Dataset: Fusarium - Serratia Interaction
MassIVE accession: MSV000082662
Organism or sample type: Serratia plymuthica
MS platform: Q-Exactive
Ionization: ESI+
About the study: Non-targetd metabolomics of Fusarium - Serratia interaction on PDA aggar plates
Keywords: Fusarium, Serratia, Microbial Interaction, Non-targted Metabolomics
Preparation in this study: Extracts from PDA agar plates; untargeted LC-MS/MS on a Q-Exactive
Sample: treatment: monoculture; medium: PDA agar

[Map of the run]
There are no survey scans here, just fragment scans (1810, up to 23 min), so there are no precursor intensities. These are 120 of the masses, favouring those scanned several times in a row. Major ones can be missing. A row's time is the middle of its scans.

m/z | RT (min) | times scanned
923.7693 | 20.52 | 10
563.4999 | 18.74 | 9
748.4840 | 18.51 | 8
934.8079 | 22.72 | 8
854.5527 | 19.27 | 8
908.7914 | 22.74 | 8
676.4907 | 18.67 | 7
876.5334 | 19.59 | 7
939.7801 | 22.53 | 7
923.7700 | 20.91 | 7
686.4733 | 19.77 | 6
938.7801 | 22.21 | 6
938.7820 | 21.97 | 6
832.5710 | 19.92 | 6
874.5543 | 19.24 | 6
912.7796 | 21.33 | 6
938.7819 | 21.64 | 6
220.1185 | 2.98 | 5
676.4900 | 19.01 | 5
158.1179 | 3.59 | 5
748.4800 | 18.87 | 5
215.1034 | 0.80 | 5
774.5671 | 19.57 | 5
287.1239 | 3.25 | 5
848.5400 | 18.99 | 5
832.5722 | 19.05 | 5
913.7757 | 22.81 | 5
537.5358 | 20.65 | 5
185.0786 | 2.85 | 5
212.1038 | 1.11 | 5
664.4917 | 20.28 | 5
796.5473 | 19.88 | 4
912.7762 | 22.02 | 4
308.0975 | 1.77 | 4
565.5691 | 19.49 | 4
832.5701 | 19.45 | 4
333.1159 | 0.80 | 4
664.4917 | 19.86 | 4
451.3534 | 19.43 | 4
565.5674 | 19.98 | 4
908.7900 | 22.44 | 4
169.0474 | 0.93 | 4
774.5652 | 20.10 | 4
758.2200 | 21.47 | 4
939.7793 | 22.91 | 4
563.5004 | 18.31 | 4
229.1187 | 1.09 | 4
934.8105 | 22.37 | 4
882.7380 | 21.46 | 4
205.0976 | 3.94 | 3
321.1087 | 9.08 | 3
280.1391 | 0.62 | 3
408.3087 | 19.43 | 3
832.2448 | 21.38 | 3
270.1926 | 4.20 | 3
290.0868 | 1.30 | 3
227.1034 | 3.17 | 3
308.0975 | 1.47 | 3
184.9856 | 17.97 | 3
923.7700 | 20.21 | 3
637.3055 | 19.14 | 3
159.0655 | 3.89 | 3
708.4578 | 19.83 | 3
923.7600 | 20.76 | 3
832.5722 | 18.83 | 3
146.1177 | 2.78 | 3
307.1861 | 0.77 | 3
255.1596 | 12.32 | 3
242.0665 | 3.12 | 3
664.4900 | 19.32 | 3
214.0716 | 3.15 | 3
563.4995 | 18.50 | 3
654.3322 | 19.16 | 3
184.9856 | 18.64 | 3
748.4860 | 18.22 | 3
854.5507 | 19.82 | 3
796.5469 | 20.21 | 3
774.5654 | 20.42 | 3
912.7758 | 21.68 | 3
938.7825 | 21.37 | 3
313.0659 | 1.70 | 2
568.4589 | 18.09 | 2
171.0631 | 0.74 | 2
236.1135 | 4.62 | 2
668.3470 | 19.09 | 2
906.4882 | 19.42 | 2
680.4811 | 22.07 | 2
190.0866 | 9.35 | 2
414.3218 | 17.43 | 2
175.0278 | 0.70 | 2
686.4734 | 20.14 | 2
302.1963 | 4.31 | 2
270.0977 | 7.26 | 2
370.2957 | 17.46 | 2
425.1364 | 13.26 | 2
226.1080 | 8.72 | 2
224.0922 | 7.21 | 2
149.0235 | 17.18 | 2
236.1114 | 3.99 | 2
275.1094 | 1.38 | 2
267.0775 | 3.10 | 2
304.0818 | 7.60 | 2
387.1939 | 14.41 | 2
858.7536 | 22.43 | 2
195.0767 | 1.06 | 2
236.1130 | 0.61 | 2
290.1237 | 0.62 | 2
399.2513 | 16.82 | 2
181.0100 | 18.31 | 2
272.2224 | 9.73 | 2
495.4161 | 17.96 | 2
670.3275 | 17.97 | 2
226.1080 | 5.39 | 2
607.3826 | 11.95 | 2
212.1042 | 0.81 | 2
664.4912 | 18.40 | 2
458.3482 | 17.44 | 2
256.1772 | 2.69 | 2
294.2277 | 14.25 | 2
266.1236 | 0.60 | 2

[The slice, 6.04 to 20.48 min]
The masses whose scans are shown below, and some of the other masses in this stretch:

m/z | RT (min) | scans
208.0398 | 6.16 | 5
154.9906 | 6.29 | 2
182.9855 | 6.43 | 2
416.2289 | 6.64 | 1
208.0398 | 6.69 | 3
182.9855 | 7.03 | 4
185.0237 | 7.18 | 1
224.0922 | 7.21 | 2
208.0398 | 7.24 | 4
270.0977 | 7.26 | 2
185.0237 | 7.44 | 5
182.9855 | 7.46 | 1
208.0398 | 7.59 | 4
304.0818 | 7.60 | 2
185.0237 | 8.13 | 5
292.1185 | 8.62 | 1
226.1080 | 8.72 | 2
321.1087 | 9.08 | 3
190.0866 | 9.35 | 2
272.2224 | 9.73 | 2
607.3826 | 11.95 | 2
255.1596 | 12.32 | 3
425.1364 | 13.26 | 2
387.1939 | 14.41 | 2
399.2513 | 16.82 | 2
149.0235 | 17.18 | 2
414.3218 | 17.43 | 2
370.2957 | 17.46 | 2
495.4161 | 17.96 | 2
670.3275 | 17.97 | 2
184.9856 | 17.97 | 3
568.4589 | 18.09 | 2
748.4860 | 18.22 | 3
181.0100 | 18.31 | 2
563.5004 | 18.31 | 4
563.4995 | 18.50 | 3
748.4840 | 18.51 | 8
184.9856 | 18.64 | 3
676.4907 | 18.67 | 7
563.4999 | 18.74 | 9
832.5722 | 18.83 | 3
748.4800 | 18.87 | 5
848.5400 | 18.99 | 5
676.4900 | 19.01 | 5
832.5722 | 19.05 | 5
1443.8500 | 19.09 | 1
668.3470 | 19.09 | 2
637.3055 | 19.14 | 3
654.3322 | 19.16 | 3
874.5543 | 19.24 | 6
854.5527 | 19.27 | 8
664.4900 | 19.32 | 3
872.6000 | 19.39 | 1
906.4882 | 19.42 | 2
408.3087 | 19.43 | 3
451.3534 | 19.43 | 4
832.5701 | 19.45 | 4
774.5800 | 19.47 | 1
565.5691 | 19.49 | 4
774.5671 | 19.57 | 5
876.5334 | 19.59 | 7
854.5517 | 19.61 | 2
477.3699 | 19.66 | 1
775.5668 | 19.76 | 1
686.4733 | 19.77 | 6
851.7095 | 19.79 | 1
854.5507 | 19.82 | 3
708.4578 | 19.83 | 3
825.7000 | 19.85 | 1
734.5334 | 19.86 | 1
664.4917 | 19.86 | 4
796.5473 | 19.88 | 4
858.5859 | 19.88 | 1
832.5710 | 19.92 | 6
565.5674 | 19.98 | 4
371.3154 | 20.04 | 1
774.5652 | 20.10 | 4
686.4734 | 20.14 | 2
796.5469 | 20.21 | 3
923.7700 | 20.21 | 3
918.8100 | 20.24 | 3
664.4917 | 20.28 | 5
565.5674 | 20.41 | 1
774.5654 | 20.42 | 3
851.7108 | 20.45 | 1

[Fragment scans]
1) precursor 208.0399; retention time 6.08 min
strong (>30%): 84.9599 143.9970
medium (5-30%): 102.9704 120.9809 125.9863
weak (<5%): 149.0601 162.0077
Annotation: Likely calcium adduct ion: CaC7H10N3O2+. Confidence 0.80.

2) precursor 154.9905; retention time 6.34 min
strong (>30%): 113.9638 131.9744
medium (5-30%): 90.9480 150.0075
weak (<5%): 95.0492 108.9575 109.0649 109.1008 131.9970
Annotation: Likely iron adduct ion: FeC4H7N2O+. Confidence 0.86.

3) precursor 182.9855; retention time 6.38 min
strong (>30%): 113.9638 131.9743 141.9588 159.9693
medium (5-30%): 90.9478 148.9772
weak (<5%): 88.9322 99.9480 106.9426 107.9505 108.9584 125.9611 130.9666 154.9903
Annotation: Likely inorganic or metal-containing ion. Confidence 0.80.

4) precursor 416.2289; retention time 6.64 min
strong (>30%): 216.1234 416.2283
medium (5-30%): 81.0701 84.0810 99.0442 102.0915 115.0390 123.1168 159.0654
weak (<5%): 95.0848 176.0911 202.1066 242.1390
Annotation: Likely formula C20H33NO8 ([M+H]+, ion C20H34NO8+). Confidence 0.81.
Chance of each structure for C20H33NO8 [M+H]+: 13% COC(=O)CCC(=O)OCCN1C(C)(C)CC(OC(=O)CCC(=O)O)CC1(C)C (in silico); 87% none of these
Fragment ions: 416.2283 = precursor; 216.1234 = C10H18NO4+; 159.0654 = C7H11O4+; 123.1168 = C9H15+; 115.0390 = C5H7O3+; 102.0915 = C5H12NO+; 99.0442 = C5H7O2+; 84.0810 = C5H10N+; 81.0701 = C6H9+

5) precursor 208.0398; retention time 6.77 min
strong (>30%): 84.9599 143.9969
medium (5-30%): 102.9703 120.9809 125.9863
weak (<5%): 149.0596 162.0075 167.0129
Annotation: Likely calcium adduct ion: CaC7H10N3O2+. Confidence 0.80.

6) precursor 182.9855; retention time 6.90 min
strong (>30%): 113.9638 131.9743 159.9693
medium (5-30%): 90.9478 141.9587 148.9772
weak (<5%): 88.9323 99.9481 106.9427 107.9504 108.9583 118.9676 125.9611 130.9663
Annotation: Likely inorganic or metal-containing ion. Confidence 0.80.

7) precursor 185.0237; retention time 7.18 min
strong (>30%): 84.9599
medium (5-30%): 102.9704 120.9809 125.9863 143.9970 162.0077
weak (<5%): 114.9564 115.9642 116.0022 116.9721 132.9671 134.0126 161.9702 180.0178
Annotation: Likely calcium adduct ion: CaC5H9N2O3+. Confidence 0.93.

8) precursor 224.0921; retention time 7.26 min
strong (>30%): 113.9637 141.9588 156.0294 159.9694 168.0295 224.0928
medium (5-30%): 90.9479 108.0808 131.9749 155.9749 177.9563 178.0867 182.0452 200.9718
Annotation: Ion formula C11H14NO4+; adduct and structure open. This scan alone may not settle the call. Much of the strong signal is not assigned to this ion.

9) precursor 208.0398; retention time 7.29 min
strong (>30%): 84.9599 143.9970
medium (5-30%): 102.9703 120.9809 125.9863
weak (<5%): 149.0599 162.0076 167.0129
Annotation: Likely calcium adduct ion: CaC7H10N3O2+. Confidence 0.80.

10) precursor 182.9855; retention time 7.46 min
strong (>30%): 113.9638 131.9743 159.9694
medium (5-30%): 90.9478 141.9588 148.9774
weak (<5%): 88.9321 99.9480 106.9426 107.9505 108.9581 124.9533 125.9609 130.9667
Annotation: Likely inorganic or metal-containing ion. Confidence 0.80.

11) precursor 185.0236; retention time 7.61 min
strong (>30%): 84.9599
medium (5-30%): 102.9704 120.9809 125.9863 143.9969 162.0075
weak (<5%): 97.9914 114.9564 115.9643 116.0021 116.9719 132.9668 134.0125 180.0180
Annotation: Likely calcium adduct ion: CaC5H9N2O3+. Confidence 0.93.

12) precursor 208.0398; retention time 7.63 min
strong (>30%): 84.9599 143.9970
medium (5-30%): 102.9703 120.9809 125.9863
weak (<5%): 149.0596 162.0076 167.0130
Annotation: Likely calcium adduct ion: CaC7H10N3O2+. Confidence 0.80.

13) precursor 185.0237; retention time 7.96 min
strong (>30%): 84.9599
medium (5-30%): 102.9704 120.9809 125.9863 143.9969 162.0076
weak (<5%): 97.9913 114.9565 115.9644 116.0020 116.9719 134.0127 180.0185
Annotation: Likely calcium adduct ion: CaC5H9N2O3+. Confidence 0.93.

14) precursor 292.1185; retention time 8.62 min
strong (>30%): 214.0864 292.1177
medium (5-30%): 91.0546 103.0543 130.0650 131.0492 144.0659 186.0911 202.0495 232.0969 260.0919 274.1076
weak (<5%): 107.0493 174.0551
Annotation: Ion formula C15H18NO5+; adduct and structure open. Confidence 0.95. Likely class: Carboxylic acids and derivatives. This scan alone may not settle the call.
Fragment ions: 292.1177 = precursor; 274.1076 = C15H16NO4+ loss of H2O; 260.0919 = C14H14NO4+ loss of CH4O; 232.0969 = C13H14NO3+ loss of C2H4O2; 214.0864 = C13H12NO2+ loss of C2H6O3; 202.0495 = C11H8NO3+ loss of C4H10O2; 186.0911 = C12H12NO+ loss of C3H6O4; 174.0551 = C10H8NO2+ loss of C5H10O3; 144.0659 = C6H10NO3+ loss of C9H8O2; 131.0492 = C9H7O+ loss of C6H11NO4; 130.0650 = C9H8N+ loss of C6H10O5; 107.0493 = C7H7O+ loss of C8H11NO4; 103.0543 = C8H7+ loss of C7H11NO5; 91.0546 = C7H7+

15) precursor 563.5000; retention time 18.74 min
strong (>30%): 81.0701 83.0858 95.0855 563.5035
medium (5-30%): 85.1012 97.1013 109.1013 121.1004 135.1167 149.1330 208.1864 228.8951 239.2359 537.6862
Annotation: Ion formula probably C36H67O4+. Confidence 0.63.
Fragment ions: 563.5035 = precursor; 239.2359 = C16H31O+; 149.1330 = C11H17+; 135.1167 = C10H15+; 121.1004 = C9H13+; 109.1013 = C8H13+; 97.1013 = C7H13+; 95.0855 = C7H11+; 85.1012 = C6H13+; 83.0858 = C6H11+; 81.0701 = C6H9+

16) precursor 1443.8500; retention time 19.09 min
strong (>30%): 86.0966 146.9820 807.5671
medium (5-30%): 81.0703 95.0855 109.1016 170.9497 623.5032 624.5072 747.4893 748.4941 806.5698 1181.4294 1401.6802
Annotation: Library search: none. Formula: undetermined. By mass alone: 109.1016 C8H13+, 95.0855 C7H11+, 86.0966 C5H12N+, 81.0703 C6H9+. Possible markers: 86.0966 (leucine or isoleucine immonium).

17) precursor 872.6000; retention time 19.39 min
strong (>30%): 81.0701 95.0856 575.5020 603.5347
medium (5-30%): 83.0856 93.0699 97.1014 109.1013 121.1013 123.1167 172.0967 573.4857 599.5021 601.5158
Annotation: Likely formula C47H86NO11P ([M+H]+, ion C47H87NO11P+). Confidence 0.74.
Fragment ions: 603.5347 = C39H71O4+; 599.5021 = C39H67O4+; 575.5020 = C37H67O4+; 573.4857 = C37H65O4+; 172.0967 = C8H14NO3+; 123.1167 = C9H15+; 121.1013 = C9H13+; 109.1013 = C8H13+; 97.1014 = C7H13+; 95.0856 = C7H11+; 93.0699 = C7H9+; 83.0856 = C6H11+; 81.0701 = C6H9+

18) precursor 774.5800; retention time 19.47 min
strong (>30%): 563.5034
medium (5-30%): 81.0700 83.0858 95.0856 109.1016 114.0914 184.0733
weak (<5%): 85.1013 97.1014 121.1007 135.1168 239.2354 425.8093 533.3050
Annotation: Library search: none. Formula: undetermined. By mass alone: 109.1016 C8H13+, 95.0856 C7H11+, 83.0858 C6H11+, 81.0700 C6H9+.

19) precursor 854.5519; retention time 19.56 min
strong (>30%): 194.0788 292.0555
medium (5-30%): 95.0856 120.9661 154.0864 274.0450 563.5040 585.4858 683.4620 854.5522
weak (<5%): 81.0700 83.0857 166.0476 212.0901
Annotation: Ion formula probably C44H82NNaO11P+. Confidence 0.58.
Fragment ions: 854.5522 = precursor; 292.0555 = C8H16NNaO7P+; 274.0450 = C8H14NNaO6P+; 194.0788 = C8H13NNaO3+; 166.0476 = C6H9NNaO3+; 154.0864 = C8H12NO2+; 95.0856 = C7H11+

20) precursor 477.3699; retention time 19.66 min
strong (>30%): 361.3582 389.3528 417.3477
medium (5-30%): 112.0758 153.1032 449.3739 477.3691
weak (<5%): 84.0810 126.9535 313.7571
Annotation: Ion formula probably C28H49N2O4+. Confidence 0.54.
Fragment ions: 477.3691 = precursor; 449.3739 = C27H49N2O3+ loss of CO; 417.3477 = C26H45N2O2+ loss of C2H4O2; 389.3528 = C25H45N2O+ loss of C3H4O3; 361.3582 = C24H45N2+ loss of C4H4O4; 153.1032 = C8H13N2O+; 112.0758 = C6H10NO+

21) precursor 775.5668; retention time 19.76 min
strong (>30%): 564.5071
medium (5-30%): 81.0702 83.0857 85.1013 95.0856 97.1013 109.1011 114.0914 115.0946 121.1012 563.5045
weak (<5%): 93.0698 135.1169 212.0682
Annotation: Ion formula probably C42H81NO9P+. What was isolated is the M+1 isotope of that ion.

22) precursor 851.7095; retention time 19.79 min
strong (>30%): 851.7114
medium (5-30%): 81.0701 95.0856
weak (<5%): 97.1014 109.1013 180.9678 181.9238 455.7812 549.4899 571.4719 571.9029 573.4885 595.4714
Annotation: Ion formula probably C53H96NaO6+.
Fragment ions: 851.7114 = precursor; 595.4714 = C37H64NaO4+; 549.4899 = C35H65O4+; 109.1013 = C8H13+; 97.1014 = C7H13+; 95.0856 = C7H11+; 81.0701 = C6H9+

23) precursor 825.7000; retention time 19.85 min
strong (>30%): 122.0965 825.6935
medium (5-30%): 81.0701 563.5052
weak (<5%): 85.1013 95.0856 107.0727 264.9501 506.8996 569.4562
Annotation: Ion formula probably C51H94NaO6+. This ion alone may not settle the call. Much of the strong signal is not assigned to this ion.

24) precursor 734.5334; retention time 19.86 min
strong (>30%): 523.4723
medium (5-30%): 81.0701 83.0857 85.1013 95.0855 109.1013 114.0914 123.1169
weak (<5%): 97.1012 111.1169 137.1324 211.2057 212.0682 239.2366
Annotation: Ion formula probably C39H77NO9P+. Confidence 0.53.
Fragment ions: 523.4723 = C33H63O4+; 211.2057 = C14H27O+; 123.1169 = C9H15+; 114.0914 = C6H12NO+; 109.1013 = C8H13+; 97.1012 = C7H13+; 95.0855 = C7H11+; 85.1013 = C6H13+; 83.0857 = C6H11+; 81.0701 = C6H9+

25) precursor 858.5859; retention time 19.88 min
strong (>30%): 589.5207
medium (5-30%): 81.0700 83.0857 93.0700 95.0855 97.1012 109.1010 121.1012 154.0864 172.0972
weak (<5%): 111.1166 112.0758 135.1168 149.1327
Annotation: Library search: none. Formula: undetermined. By mass alone: 172.0972 C8H14NO3+, 121.1012 C9H13+, 109.1010 C8H13+, 97.1012 C7H13+, 95.0855 C7H11+, 93.0700 C7H9+, 83.0857 C6H11+, 81.0700 C6H9+.

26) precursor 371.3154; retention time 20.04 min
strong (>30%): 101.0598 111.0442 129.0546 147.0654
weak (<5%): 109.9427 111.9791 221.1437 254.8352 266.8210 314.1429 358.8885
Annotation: Likely Di(2-ethylhexyl) adipate, CCCCC(CC)COC(=O)CCCCC(=O)OCC(CC)CCCC (C22H42O4, [M+H]+). Confidence 0.70. Likely class: Fatty Acyls.
Chance of each structure for C22H42O4 [M+H]+: 70% Di(2-ethylhexyl) adipate, CCCCC(CC)COC(=O)CCCCC(=O)OCC(CC)CCCC; 5% bis(2,2,4-trimethylpentyl) hexanedioate, CC(C)CC(C)(C)COC(=O)CCCCC(=O)OCC(C)(C)CC(C)C; 4% Dioctyl adipate, CCCCCCCCOC(=O)CCCCC(=O)OCCCCCCCC; 21% none of these
Fragment ions: 147.0654 = C6H11O4+; 129.0546 = C6H9O3+; 111.0442 = C6H7O2+; 101.0598 = C5H9O2+

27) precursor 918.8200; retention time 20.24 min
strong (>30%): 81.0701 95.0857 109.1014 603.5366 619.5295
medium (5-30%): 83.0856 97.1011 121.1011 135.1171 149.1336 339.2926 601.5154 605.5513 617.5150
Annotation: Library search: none. Formula: undetermined. By mass alone: 135.1171 C10H15+, 121.1011 C9H13+, 109.1014 C8H13+, 97.1011 C7H13+, 95.0857 C7H11+, 83.0856 C6H11+, 81.0701 C6H9+.

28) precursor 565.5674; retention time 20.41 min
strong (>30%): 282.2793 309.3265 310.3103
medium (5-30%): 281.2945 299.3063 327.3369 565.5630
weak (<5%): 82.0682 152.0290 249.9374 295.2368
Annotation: Tentatively N-[2-(hexadecanoylamino)ethyl]octadecanamide, CCCCCCCCCCCCCCCCCC(=O)NCCNC(=O)CCCCCCCCCCCCCCC or a related isomer (C36H72N2O2, [M+H]+). Confidence 0.51. Likely class: Fatty Acyls.
Fragment ions: 565.5630 = precursor; 327.3369 = C20H43N2O+; 310.3103 = C20H40NO+; 309.3265 = C20H41N2+; 299.3063 = C18H39N2O+; 282.2793 = C18H36NO+; 281.2945 = C18H37N2+

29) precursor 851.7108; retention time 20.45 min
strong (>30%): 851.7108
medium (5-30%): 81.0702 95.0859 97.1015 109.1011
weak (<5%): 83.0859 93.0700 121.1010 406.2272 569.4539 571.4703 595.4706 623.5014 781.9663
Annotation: Ion formula probably C55H95O6+. This ion alone may not settle the call. Confidence 0.70.
Fragment ions: 851.7108 = precursor; 623.5014 = C41H67O4+; 595.4706 = C39H63O4+; 571.4703 = C37H63O4+; 569.4539 = C37H61O4+; 121.1010 = C9H13+; 109.1011 = C8H13+; 97.1015 = C7H13+; 95.0859 = C7H11+; 93.0700 = C7H9+; 83.0859 = C6H11+; 81.0702 = C6H9+

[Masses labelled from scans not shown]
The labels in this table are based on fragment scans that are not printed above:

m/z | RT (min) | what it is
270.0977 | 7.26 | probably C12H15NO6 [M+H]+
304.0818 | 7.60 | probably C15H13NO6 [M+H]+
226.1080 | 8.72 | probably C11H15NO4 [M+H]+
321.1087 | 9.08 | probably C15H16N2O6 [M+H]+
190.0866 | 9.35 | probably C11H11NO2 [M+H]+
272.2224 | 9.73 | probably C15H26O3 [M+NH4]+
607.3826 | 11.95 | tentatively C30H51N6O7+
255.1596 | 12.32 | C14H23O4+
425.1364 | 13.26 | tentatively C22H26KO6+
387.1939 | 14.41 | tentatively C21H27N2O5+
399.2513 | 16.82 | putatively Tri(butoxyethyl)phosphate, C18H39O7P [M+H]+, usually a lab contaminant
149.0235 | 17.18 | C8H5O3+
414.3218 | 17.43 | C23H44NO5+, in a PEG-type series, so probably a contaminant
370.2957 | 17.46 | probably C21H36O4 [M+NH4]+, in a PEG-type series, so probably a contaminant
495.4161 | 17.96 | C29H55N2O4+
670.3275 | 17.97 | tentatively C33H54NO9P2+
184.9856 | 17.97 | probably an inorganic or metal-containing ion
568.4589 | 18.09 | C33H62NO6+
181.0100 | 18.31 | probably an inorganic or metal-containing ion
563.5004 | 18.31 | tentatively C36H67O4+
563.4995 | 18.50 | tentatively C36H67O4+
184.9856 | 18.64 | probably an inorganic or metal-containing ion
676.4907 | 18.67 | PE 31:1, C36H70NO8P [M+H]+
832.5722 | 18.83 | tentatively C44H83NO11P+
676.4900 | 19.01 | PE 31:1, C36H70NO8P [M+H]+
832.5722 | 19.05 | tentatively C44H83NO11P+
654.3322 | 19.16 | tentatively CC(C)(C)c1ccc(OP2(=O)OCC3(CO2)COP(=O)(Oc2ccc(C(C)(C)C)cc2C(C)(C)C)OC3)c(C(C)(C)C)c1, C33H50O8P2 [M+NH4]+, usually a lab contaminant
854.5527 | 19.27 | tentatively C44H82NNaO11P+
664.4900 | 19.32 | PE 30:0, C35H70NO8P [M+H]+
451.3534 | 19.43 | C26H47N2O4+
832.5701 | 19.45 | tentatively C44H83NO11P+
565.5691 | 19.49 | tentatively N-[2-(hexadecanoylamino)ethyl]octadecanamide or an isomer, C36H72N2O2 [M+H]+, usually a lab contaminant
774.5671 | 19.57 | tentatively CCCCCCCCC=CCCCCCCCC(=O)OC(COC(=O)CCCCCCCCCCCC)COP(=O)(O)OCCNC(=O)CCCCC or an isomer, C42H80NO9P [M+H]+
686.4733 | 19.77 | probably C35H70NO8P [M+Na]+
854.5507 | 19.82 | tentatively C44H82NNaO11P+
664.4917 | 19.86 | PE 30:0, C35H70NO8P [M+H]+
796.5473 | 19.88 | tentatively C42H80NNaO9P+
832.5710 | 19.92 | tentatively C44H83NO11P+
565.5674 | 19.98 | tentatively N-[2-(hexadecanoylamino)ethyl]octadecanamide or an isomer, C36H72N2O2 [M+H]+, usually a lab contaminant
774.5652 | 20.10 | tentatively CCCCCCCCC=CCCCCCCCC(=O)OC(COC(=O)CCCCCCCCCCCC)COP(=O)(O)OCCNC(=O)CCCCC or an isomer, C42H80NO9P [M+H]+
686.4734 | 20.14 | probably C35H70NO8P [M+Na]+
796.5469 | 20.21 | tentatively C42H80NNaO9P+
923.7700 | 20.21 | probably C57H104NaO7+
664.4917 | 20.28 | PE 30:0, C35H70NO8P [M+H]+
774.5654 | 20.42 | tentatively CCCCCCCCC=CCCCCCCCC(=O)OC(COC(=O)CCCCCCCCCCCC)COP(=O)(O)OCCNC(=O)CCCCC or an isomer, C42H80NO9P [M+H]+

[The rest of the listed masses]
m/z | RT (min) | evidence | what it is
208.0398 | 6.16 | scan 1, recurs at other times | probably a calcium adduct ion (perhaps background, or a peak's tail)
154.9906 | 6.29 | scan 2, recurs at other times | probably an iron adduct ion (perhaps background, or a peak's tail)
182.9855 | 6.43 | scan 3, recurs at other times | probably an inorganic or metal-containing ion (perhaps background, or a peak's tail)
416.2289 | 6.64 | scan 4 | probably C20H33NO8 [M+H]+
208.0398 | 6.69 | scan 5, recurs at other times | probably a calcium adduct ion (perhaps background, or a peak's tail)
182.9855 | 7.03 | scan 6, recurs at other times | probably an inorganic or metal-containing ion (perhaps background, or a peak's tail)
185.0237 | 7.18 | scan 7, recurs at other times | probably a calcium adduct ion (perhaps background, or a peak's tail)
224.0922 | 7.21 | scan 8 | probably C11H14NO4+ (the spectrum may be mixed)
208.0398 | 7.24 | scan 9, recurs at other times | probably a calcium adduct ion (perhaps background, or a peak's tail)
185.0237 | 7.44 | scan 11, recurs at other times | probably a calcium adduct ion (perhaps background, or a peak's tail)
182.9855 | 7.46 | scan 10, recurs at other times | probably an inorganic or metal-containing ion (perhaps background, or a peak's tail)
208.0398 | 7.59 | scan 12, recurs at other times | probably a calcium adduct ion (perhaps background, or a peak's tail)
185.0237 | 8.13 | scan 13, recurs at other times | probably a calcium adduct ion (perhaps background, or a peak's tail)
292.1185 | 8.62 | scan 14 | probably C15H18NO5+
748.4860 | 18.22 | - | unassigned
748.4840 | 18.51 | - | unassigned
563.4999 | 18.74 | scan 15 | tentatively C36H67O4+
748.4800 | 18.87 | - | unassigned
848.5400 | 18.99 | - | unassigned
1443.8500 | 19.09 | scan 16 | unassigned
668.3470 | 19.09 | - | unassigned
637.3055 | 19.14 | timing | probably [M+H]+ of the molecule that gives 654.3322 (C33H50O8P2), usually a lab contaminant
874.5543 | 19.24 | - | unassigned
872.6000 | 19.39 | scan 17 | probably C47H86NO11P [M+H]+
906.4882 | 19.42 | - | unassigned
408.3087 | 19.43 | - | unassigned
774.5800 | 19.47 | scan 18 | unassigned
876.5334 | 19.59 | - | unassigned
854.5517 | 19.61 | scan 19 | tentatively C44H82NNaO11P+
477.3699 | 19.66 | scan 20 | tentatively C28H49N2O4+
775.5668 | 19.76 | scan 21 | perhaps an isotope peak of C42H81NO9P+
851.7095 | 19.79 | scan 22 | tentatively C53H96NaO6+
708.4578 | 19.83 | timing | probably [M+2Na-H]+ of the molecule that gives 664.4917 (PE 30:0)
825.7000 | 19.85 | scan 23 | tentatively C51H94NaO6+ (the spectrum may be mixed)
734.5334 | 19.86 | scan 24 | tentatively C39H77NO9P+
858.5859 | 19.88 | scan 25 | unassigned
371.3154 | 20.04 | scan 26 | likely Di(2-ethylhexyl) adipate, C22H42O4 [M+H]+, usually a lab contaminant
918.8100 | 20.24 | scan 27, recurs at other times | unassigned (perhaps background, or a peak's tail)
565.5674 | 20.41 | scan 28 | tentatively N-[2-(hexadecanoylamino)ethyl]octadecanamide or an isomer, C36H72N2O2 [M+H]+, usually a lab contaminant
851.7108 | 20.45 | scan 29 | tentatively C55H95O6+

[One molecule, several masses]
- At 19.16 min, 2 masses probably come from one molecule, tentatively CC(C)(C)c1ccc(OP2(=O)OCC3(CO2)COP(=O)(Oc2ccc(C(C)(C)C)cc2C(C)(C)C)OC3)c(C(C)(C)C)c1 (C33H50O8P2), usually a lab contaminant: 654.3322 [M+NH4]+ and 637.3055 [M+H]+.
- At 19.86 min, 2 masses probably come from one molecule, PE 30:0 (C35H70NO8P): 664.4917 [M+H]+ and 708.4578 [M+2Na-H]+.